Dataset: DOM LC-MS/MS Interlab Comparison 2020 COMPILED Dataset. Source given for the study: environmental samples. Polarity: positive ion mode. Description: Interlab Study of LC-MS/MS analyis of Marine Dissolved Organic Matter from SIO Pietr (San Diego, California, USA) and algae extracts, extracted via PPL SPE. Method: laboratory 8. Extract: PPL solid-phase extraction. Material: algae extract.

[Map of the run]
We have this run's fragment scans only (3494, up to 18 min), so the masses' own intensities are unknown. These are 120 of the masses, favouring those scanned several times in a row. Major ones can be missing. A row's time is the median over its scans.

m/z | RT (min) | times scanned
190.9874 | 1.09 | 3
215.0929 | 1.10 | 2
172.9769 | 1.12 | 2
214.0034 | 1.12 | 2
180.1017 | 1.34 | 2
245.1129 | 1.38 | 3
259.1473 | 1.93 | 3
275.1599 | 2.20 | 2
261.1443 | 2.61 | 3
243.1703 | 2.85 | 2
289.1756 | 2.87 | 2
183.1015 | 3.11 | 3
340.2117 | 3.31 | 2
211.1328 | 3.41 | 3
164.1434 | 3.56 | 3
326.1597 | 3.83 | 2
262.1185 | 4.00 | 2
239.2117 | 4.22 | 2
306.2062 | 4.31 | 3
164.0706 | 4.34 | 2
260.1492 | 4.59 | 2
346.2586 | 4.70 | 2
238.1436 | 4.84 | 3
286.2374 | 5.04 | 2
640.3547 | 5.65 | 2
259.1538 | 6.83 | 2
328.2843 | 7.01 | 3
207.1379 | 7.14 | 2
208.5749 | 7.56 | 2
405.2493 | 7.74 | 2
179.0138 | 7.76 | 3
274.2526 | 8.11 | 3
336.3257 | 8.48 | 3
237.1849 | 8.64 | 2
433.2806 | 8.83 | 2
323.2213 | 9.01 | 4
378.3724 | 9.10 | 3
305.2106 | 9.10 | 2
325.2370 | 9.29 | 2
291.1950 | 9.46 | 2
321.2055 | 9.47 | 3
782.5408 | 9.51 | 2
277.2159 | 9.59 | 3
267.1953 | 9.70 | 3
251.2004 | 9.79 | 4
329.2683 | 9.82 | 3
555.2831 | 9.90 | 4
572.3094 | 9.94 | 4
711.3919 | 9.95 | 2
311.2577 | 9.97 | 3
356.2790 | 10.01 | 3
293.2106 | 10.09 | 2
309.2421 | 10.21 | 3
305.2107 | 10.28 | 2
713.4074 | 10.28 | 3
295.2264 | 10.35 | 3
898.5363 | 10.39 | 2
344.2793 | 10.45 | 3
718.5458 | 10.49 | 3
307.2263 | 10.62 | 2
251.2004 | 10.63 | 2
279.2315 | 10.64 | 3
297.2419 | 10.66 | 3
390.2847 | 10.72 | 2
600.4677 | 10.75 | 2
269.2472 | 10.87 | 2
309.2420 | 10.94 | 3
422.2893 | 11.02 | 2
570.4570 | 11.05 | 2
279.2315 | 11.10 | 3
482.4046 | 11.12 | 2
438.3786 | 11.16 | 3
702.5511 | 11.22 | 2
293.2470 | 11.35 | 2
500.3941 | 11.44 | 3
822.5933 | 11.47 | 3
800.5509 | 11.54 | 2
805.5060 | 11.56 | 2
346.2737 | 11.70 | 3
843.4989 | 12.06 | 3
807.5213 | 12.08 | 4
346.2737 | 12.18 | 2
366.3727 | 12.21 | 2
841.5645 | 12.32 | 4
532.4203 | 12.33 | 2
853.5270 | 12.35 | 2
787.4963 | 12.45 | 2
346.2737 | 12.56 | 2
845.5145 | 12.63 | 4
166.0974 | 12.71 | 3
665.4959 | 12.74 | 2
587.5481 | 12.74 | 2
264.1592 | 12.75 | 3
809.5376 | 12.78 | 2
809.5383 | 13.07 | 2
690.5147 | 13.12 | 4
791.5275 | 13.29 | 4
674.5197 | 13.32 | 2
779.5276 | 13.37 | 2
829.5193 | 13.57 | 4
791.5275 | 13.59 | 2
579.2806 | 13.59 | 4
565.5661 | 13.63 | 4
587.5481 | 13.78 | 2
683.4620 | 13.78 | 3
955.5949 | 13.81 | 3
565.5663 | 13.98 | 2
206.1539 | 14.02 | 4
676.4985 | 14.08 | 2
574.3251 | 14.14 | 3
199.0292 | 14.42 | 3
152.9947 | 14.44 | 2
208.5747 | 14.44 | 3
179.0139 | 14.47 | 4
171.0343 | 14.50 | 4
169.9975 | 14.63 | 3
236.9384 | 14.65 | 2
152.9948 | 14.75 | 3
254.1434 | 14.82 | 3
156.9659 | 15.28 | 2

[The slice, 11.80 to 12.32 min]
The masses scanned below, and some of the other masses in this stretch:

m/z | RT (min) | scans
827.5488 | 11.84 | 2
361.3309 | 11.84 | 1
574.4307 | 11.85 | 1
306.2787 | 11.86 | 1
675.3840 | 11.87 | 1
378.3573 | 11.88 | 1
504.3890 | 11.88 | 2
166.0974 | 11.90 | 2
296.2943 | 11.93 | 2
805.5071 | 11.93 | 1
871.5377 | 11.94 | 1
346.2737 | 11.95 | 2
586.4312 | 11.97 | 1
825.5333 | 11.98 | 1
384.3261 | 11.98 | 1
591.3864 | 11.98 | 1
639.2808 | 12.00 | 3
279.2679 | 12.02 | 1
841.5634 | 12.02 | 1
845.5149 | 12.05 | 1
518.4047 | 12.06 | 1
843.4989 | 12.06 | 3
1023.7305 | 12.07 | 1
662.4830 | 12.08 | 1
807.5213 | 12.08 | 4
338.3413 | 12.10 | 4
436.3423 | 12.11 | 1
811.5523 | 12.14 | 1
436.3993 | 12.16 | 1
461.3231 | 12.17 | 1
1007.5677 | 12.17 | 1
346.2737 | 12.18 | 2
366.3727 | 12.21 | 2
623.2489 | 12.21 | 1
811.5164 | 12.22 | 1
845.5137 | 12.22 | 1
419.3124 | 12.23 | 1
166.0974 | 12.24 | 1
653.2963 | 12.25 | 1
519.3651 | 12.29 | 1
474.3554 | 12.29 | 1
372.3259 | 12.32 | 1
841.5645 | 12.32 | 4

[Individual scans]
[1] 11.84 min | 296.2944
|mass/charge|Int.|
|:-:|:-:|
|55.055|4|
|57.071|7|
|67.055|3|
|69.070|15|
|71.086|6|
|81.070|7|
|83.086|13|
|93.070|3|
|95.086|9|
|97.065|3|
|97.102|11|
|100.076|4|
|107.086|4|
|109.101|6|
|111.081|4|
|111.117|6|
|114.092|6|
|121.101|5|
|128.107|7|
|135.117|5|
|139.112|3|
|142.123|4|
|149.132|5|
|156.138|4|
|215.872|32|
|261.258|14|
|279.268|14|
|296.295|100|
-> Ion formula C19H38NO+; adduct and structure open. (p = 0.99).
Fragment ions: m/z 55.055 C4H7+ | m/z 57.071 C4H9+ | m/z 67.055 C5H7+ | m/z 69.070 C5H9+ | m/z 71.086 C5H11+ | m/z 81.070 C6H9+ | m/z 83.086 C6H11+ | m/z 93.070 C7H9+ | m/z 95.086 C7H11+ | m/z 97.065 C6H9O+ | m/z 97.102 C7H13+ | m/z 100.076 C5H10NO+ | m/z 107.086 C8H11+ | m/z 109.101 C8H13+ | m/z 111.081 C7H11O+ | m/z 111.117 C8H15+ | m/z 114.092 C6H12NO+ | m/z 121.101 C9H13+ | m/z 128.107 C7H14NO+ | m/z 135.117 C10H15+ | m/z 139.112 C9H15O+ | m/z 142.123 C8H16NO+ | m/z 149.132 C11H17+ | m/z 156.138 C9H18NO+ | m/z 261.258 C19H33+ (loss of H2O + NH3) | m/z 296.295 precursor

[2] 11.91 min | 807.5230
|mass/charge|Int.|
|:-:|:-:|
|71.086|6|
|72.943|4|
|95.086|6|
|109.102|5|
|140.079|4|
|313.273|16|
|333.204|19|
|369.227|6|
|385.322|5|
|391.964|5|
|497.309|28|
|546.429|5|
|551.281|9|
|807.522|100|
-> Ion formula probably C43H76NaO12+. (p = 0.69).
Fragment ions: m/z 71.086 C5H11+ | m/z 95.086 C7H11+ | m/z 109.102 C8H13+ | m/z 313.273 C19H37O3+ | m/z 333.204 C18H30NaO4+ | m/z 369.227 C20H33O6+ | m/z 497.309 C25H46NaO8+ | m/z 546.429 C34H58O5+• | m/z 807.522 precursor

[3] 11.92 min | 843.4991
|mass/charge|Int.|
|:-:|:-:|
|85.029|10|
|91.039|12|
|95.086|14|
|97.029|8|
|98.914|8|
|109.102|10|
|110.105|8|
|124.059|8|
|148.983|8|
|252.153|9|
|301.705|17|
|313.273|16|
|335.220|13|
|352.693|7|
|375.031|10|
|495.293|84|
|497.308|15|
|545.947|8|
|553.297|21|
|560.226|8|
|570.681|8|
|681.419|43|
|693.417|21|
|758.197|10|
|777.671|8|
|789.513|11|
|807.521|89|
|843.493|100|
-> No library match. No formula scored well. Low-mass fragments fit 109.102 C8H13+, 97.029 C5H5O2+, 95.086 C7H11+, 91.039 C3H7O3+.

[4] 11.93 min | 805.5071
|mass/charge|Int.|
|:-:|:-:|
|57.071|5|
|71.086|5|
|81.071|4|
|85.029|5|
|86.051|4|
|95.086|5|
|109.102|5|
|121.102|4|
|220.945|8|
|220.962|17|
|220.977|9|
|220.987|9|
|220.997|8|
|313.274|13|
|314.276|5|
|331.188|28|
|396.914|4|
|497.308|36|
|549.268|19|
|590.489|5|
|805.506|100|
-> C43H74NaO12+; most likely C43H74O12 as [M+Na]+. No structure assigned. A better scan would help confirm this. (p = 0.77).
Fragment ions: m/z 57.071 C4H9+ | m/z 71.086 C5H11+ | m/z 81.071 C6H9+ | m/z 85.029 C4H5O2+ | m/z 95.086 C7H11+ | m/z 109.102 C8H13+ | m/z 121.102 C9H13+ | m/z 313.274 C19H37O3+ | m/z 331.188 C18H28NaO4+ | m/z 497.308 C25H46NaO8+ | m/z 549.268 C27H42NaO10+ | m/z 805.506 precursor

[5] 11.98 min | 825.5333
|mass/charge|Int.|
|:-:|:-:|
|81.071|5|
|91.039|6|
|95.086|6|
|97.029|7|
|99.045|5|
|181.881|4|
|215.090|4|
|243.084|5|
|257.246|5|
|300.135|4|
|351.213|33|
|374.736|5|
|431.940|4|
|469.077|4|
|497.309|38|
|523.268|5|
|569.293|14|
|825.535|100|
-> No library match. No formula scored well. Low-mass fragments fit 99.045 C5H7O2+, 97.029 C5H5O2+, 95.086 C7H11+, 91.039 C3H7O3+.

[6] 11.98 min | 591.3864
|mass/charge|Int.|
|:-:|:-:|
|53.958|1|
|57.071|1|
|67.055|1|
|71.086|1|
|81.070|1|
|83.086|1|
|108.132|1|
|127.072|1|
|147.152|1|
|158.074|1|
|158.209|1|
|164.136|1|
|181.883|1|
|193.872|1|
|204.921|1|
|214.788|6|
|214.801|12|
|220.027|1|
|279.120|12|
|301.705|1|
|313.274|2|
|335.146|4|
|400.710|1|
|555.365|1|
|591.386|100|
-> Ion formula probably C32H56NaO8+. (p = 0.64).
Fragment ions: m/z 57.071 C4H9+ | m/z 67.055 C5H7+ | m/z 71.086 C5H11+ | m/z 81.070 C6H9+ | m/z 83.086 C6H11+ | m/z 279.120 C13H20NaO5+ | m/z 313.274 C19H37O3+ | m/z 335.146 C16H24NaO6+ | m/z 591.386 precursor

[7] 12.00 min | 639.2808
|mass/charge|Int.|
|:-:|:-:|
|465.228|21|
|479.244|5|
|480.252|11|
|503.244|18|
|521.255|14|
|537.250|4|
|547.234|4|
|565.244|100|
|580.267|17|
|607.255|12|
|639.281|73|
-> Ion formula probably C36H39N4O7+. (p = 0.61).
Fragment ions: m/z 537.250 C32H33N4O4+ | m/z 547.234 C33H31N4O4+ (loss of C3H8O3) | m/z 565.244 C33H33N4O5+ (loss of C3H6O2) | m/z 607.255 C35H35N4O6+ (loss of CH4O) | m/z 639.281 precursor

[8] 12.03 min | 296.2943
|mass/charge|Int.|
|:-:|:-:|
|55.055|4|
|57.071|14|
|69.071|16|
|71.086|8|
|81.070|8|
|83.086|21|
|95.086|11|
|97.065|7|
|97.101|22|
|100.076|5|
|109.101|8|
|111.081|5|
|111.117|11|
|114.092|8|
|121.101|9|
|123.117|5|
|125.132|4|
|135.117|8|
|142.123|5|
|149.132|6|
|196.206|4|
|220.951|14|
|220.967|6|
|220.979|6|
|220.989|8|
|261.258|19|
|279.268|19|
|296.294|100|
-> A weak lead: FA 19:1 amide, C19H37NO, [M+H]+. (p = 0.58).
Fragment ions: m/z 55.055 C4H7+ | m/z 57.071 C4H9+ | m/z 69.071 C5H9+ | m/z 71.086 C5H11+ | m/z 81.070 C6H9+ | m/z 83.086 C6H11+ | m/z 95.086 C7H11+ | m/z 97.065 C6H9O+ | m/z 97.101 C7H13+ | m/z 100.076 C5H10NO+ | m/z 109.101 C8H13+ | m/z 111.081 C7H11O+ | m/z 111.117 C8H15+ | m/z 114.092 C6H12NO+ | m/z 121.101 C9H13+ | m/z 123.117 C9H15+ | m/z 125.132 C9H17+ | m/z 135.117 C10H15+ | m/z 142.123 C8H16NO+ | m/z 149.132 C11H17+ | m/z 196.206 C13H26N+ | m/z 261.258 C19H33+ (loss of H2O + NH3) | m/z 279.268 C19H35O+ (loss of NH3) | m/z 296.294 precursor

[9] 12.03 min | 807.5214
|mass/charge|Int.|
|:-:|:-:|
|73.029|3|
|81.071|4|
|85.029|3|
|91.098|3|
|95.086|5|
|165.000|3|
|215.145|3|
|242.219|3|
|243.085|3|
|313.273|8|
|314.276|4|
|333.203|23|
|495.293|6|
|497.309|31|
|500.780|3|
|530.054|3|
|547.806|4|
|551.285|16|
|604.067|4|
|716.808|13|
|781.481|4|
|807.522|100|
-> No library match. No formula scored well. Low-mass fragments fit 95.086 C7H11+, 73.029 C3H5O2+.

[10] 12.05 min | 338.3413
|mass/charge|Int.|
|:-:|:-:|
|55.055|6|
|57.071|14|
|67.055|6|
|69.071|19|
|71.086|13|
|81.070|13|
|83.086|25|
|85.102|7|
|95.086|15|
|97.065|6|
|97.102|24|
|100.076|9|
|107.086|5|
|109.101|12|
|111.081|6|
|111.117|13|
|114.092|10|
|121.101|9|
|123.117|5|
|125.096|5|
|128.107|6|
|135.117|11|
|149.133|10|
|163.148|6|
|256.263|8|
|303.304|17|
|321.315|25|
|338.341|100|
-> C22H44NO+; most likely C22H43NO as [M+H]+. No structure assigned. (p = 0.95).
Fragment ions: m/z 55.055 C4H7+ | m/z 57.071 C4H9+ | m/z 67.055 C5H7+ | m/z 69.071 C5H9+ | m/z 71.086 C5H11+ | m/z 81.070 C6H9+ | m/z 83.086 C6H11+ | m/z 85.102 C6H13+ | m/z 95.086 C7H11+ | m/z 97.065 C6H9O+ | m/z 97.102 C7H13+ | m/z 100.076 C5H10NO+ | m/z 107.086 C8H11+ | m/z 109.101 C8H13+ | m/z 111.081 C7H11O+ | m/z 111.117 C8H15+ | m/z 114.092 C6H12NO+ | m/z 121.101 C9H13+ | m/z 123.117 C9H15+ | m/z 125.096 C8H13O+ | m/z 128.107 C7H14NO+ | m/z 135.117 C10H15+ | m/z 149.133 C11H17+ | m/z 163.148 C12H19+ | m/z 256.263 C16H34NO+ (loss of C6H10) | m/z 303.304 C22H39+ (loss of H2O + NH3) | m/z 321.315 C22H41O+ (loss of NH3) | m/z 338.341 precursor

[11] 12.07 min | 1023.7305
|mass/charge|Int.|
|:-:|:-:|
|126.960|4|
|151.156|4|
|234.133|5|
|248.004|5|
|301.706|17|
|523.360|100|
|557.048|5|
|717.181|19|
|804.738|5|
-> Ion formula C56H104NaO14+; adduct and structure open. Another ion of the same compound would help confirm this. Some main peaks are unassigned, so the spectrum may be mixed.

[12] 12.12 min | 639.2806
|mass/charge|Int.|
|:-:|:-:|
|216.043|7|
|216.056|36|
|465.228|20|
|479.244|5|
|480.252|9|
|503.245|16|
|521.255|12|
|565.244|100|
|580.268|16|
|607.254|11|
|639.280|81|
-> Ion formula probably C36H39N4O7+. (p = 0.61).
Fragment ions: m/z 465.228 C28H33O6+ | m/z 565.244 C33H33N4O5+ (loss of C3H6O2) | m/z 580.268 C34H36N4O5+• | m/z 639.280 precursor

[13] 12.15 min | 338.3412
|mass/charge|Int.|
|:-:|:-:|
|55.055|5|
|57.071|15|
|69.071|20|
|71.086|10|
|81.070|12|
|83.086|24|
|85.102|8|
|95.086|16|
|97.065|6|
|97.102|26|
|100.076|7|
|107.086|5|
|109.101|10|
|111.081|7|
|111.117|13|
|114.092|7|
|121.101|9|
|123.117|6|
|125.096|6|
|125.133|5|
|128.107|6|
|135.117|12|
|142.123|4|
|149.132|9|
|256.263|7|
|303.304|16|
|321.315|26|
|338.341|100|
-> C22H44NO+; most likely C22H43NO as [M+H]+. No structure assigned. (p = 0.95). Class: Fatty Acyls.
Fragment ions: m/z 55.055 C4H7+ | m/z 57.071 C4H9+ | m/z 69.071 C5H9+ | m/z 71.086 C5H11+ | m/z 81.070 C6H9+ | m/z 83.086 C6H11+ | m/z 85.102 C6H13+ | m/z 95.086 C7H11+ | m/z 97.065 C6H9O+ | m/z 97.102 C7H13+ | m/z 100.076 C5H10NO+ | m/z 107.086 C8H11+ | m/z 109.101 C8H13+ | m/z 111.081 C7H11O+ | m/z 111.117 C8H15+ | m/z 114.092 C6H12NO+ | m/z 121.101 C9H13+ | m/z 123.117 C9H15+ | m/z 125.096 C8H13O+ | m/z 125.133 C9H17+ | m/z 128.107 C7H14NO+ | m/z 135.117 C10H15+ | m/z 142.123 C8H16NO+ | m/z 149.132 C11H17+ | m/z 256.263 C16H34NO+ (loss of C6H10) | m/z 303.304 C22H39+ (loss of H2O + NH3) | m/z 321.315 C22H41O+ (loss of NH3) | m/z 338.341 precursor

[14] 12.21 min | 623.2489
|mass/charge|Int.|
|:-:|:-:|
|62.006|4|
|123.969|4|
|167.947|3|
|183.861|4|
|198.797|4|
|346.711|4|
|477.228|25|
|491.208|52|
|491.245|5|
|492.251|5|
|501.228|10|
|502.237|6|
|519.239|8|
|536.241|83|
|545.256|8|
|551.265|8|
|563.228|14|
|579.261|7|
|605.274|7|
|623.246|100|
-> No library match. Ranked ion formulas (unconfirmed): C34H39O11+ 0.45. Precursor loses C2H4O2 to 563.228, C5H8O4 to 491.208.

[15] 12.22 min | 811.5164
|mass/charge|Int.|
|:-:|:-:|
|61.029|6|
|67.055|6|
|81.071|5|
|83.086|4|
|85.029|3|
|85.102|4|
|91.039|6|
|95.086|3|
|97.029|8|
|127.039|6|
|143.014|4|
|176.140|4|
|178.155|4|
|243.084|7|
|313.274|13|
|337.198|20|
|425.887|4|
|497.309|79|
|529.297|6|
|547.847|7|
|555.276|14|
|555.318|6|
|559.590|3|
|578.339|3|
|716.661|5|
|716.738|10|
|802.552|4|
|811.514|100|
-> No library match. No formula scored well. Low-mass fragments fit 127.039 C6H7O3+, 97.029 C5H5O2+, 91.039 C3H7O3+.

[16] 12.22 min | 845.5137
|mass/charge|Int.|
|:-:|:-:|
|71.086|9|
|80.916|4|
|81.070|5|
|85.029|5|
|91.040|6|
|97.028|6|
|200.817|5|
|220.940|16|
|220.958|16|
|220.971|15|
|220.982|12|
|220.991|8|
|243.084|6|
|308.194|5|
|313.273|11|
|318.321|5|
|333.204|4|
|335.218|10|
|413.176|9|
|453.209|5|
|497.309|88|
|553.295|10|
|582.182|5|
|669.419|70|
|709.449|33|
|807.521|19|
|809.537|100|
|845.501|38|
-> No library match. No formula scored well. Low-mass fragments fit 97.028 C5H5O2+, 85.029 C4H5O2+.

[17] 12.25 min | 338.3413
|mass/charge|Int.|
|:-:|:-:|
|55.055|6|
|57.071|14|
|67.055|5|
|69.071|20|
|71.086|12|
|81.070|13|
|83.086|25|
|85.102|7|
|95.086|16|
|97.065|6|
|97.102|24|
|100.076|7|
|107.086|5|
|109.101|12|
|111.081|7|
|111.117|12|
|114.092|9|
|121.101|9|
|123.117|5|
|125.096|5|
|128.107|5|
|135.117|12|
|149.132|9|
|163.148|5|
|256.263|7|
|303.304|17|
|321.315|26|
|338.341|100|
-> C22H44NO+; most likely C22H43NO as [M+H]+. No structure assigned. (p = 0.95).
Fragment ions: m/z 55.055 C4H7+ | m/z 57.071 C4H9+ | m/z 67.055 C5H7+ | m/z 69.071 C5H9+ | m/z 71.086 C5H11+ | m/z 81.070 C6H9+ | m/z 83.086 C6H11+ | m/z 85.102 C6H13+ | m/z 95.086 C7H11+ | m/z 97.065 C6H9O+ | m/z 97.102 C7H13+ | m/z 100.076 C5H10NO+ | m/z 107.086 C8H11+ | m/z 109.101 C8H13+ | m/z 111.081 C7H11O+ | m/z 111.117 C8H15+ | m/z 114.092 C6H12NO+ | m/z 121.101 C9H13+ | m/z 123.117 C9H15+ | m/z 125.096 C8H13O+ | m/z 128.107 C7H14NO+ | m/z 135.117 C10H15+ | m/z 149.132 C11H17+ | m/z 163.148 C12H19+ | m/z 256.263 C16H34NO+ (loss of C6H10) | m/z 303.304 C22H39+ (loss of H2O + NH3) | m/z 321.315 C22H41O+ (loss of NH3) | m/z 338.341 precursor

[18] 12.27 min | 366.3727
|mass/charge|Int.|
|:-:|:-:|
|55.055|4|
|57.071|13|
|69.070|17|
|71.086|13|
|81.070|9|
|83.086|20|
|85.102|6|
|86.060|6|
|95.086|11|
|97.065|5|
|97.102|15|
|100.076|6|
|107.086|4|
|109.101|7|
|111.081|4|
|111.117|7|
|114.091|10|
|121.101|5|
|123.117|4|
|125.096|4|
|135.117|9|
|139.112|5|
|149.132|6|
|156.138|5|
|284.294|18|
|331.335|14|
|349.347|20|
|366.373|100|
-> C24H48NO+; most likely C24H47NO as [M+H]+. No structure assigned. (p = 0.94).
Fragment ions: m/z 55.055 C4H7+ | m/z 57.071 C4H9+ | m/z 69.070 C5H9+ | m/z 71.086 C5H11+ | m/z 81.070 C6H9+ | m/z 83.086 C6H11+ | m/z 85.102 C6H13+ | m/z 86.060 C4H8NO+ | m/z 95.086 C7H11+ | m/z 97.065 C6H9O+ | m/z 97.102 C7H13+ | m/z 100.076 C5H10NO+ | m/z 107.086 C8H11+ | m/z 109.101 C8H13+ | m/z 111.081 C7H11O+ | m/z 111.117 C8H15+ | m/z 114.091 C6H12NO+ | m/z 121.101 C9H13+ | m/z 123.117 C9H15+ | m/z 125.096 C8H13O+ | m/z 135.117 C10H15+ | m/z 139.112 C9H15O+ | m/z 149.132 C11H17+ | m/z 156.138 C9H18NO+ | m/z 284.294 C18H38NO+ (loss of C6H10) | m/z 349.347 C24H45O+ (loss of NH3) | m/z 366.373 precursor

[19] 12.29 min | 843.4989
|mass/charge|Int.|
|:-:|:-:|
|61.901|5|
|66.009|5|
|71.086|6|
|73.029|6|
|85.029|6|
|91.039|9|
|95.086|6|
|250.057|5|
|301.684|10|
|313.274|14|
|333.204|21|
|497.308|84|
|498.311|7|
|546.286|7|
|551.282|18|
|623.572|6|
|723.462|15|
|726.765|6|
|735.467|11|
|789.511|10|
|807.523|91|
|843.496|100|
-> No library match. No formula scored well. Low-mass fragments fit 95.086 C7H11+, 91.039 C3H7O3+, 85.029 C4H5O2+, 73.029 C3H5O2+, 71.086 C5H11+.

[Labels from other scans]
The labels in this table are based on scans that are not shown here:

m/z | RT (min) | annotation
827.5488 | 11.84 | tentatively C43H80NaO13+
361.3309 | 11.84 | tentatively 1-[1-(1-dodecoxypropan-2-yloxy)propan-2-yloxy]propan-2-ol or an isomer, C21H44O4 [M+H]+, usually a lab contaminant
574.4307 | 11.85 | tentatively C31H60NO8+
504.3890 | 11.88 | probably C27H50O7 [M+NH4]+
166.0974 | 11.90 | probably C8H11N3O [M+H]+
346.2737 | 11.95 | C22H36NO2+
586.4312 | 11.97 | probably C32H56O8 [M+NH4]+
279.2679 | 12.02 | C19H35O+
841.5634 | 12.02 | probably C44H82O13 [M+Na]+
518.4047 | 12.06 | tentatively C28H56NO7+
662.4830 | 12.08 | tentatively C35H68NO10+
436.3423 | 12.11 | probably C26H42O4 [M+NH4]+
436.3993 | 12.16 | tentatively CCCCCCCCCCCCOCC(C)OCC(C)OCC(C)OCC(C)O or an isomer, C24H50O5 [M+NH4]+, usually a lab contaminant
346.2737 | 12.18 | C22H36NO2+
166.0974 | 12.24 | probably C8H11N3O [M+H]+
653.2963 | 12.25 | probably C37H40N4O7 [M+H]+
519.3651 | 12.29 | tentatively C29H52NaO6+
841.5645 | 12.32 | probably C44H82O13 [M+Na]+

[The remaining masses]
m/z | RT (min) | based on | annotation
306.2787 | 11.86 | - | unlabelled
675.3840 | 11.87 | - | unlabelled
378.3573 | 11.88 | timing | probably [M+NH4]+ of the molecule that gives 361.3309 (C21H44O4), usually a lab contaminant
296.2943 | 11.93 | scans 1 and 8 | tentatively FA 19:1 amide, C19H37NO [M+H]+, usually a lab contaminant
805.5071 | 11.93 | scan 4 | probably C43H74O12 [M+Na]+
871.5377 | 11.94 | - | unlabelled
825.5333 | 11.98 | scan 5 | unlabelled
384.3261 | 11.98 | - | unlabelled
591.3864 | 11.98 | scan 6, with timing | probably [M+Na]+ of the molecule that gives 586.4312 (C32H56O8)
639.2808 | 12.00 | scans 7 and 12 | tentatively C36H39N4O7+
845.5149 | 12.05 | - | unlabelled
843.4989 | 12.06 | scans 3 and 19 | unlabelled
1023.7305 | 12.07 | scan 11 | probably C56H104NaO14+ (the spectrum may be mixed)
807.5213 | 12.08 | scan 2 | tentatively C43H76NaO12+
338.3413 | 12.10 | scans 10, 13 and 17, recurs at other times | probably C22H43NO [M+H]+ (perhaps background, or a peak's tail)
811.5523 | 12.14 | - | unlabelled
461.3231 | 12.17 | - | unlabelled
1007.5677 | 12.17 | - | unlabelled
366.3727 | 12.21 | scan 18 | probably C24H47NO [M+H]+
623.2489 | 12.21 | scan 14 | unlabelled
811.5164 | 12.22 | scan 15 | unlabelled
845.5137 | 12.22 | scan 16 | unlabelled
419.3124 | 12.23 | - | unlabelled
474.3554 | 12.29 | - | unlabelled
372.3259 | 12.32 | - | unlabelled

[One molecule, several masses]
- At 11.84 min, 2 masses probably come from one molecule, tentatively 1-[1-(1-dodecoxypropan-2-yloxy)propan-2-yloxy]propan-2-ol or an isomer (C21H44O4), usually a lab contaminant: 361.3309 [M+H]+ and 378.3573 [M+NH4]+.
- At 11.97 min, 2 masses probably come from one molecule, C32H56O8: 586.4312 [M+NH4]+ and 591.3864 [M+Na]+.